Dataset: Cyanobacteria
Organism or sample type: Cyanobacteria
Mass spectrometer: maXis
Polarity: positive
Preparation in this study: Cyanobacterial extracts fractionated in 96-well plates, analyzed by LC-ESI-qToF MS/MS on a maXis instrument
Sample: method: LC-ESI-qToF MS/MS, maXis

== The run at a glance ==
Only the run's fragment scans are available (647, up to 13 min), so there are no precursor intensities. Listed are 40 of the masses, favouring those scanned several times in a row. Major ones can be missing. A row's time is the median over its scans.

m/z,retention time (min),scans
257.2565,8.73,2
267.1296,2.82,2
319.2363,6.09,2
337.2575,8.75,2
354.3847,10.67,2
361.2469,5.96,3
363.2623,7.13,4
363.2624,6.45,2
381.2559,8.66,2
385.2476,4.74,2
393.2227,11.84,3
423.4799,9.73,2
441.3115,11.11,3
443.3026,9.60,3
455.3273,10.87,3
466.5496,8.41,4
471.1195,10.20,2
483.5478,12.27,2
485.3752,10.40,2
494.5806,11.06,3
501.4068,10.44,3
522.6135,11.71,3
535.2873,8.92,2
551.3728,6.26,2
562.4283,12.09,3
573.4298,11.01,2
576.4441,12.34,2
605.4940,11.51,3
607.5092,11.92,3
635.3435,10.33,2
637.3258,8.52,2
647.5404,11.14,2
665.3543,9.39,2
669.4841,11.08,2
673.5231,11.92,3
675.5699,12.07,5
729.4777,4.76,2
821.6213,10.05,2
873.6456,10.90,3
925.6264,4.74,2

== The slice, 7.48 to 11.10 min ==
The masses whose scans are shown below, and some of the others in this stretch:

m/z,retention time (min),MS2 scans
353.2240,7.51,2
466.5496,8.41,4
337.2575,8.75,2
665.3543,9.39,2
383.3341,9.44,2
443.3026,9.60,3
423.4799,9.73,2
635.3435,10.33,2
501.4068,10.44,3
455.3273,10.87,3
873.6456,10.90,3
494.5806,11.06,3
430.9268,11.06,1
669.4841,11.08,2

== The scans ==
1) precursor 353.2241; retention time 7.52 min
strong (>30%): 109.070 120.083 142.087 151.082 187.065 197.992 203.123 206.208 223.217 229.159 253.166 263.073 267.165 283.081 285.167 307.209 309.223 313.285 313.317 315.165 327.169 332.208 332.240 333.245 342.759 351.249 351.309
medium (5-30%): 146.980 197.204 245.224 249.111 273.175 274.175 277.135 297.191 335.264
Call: Best ion formula, uncertain: C22H29N2O2+.

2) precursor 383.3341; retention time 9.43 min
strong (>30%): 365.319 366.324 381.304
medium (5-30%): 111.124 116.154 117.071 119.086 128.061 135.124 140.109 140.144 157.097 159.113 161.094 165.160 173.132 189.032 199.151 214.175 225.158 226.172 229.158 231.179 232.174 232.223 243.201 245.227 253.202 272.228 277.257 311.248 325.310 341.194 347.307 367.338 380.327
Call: Best ion formula, uncertain: C27H43O+. This scan alone may not settle the call.

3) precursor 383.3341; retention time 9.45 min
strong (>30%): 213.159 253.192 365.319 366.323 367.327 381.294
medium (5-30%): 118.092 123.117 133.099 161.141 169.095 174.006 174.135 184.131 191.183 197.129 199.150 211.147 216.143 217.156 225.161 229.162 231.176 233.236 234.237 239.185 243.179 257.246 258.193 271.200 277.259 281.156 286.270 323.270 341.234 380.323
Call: Best ion formula, uncertain: C27H43O+. This scan alone may not settle the call.

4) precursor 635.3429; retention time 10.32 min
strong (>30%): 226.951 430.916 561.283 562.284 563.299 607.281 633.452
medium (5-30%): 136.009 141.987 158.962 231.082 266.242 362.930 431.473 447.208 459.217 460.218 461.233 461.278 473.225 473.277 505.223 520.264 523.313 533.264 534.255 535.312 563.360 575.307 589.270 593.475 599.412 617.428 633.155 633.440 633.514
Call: Best ion formula, uncertain: C30H47N6O9+. This spectrum alone may not be enough to confirm it.

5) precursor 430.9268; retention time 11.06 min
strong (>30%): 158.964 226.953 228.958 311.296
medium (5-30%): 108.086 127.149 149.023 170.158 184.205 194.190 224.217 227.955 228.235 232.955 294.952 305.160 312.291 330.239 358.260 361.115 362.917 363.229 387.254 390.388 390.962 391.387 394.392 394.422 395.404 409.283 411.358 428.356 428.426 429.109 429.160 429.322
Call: Reads as inorganic or metal-containing ion. This scan alone may not settle the call.

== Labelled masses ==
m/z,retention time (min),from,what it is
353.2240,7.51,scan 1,tentatively C22H29N2O2+
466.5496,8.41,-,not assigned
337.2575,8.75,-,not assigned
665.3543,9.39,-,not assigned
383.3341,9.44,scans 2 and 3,tentatively C27H43O+
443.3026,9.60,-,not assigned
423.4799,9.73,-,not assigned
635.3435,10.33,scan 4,tentatively C30H47N6O9+
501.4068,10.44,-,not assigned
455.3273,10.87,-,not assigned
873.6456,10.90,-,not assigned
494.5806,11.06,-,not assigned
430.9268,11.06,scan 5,probably an inorganic or metal-containing ion
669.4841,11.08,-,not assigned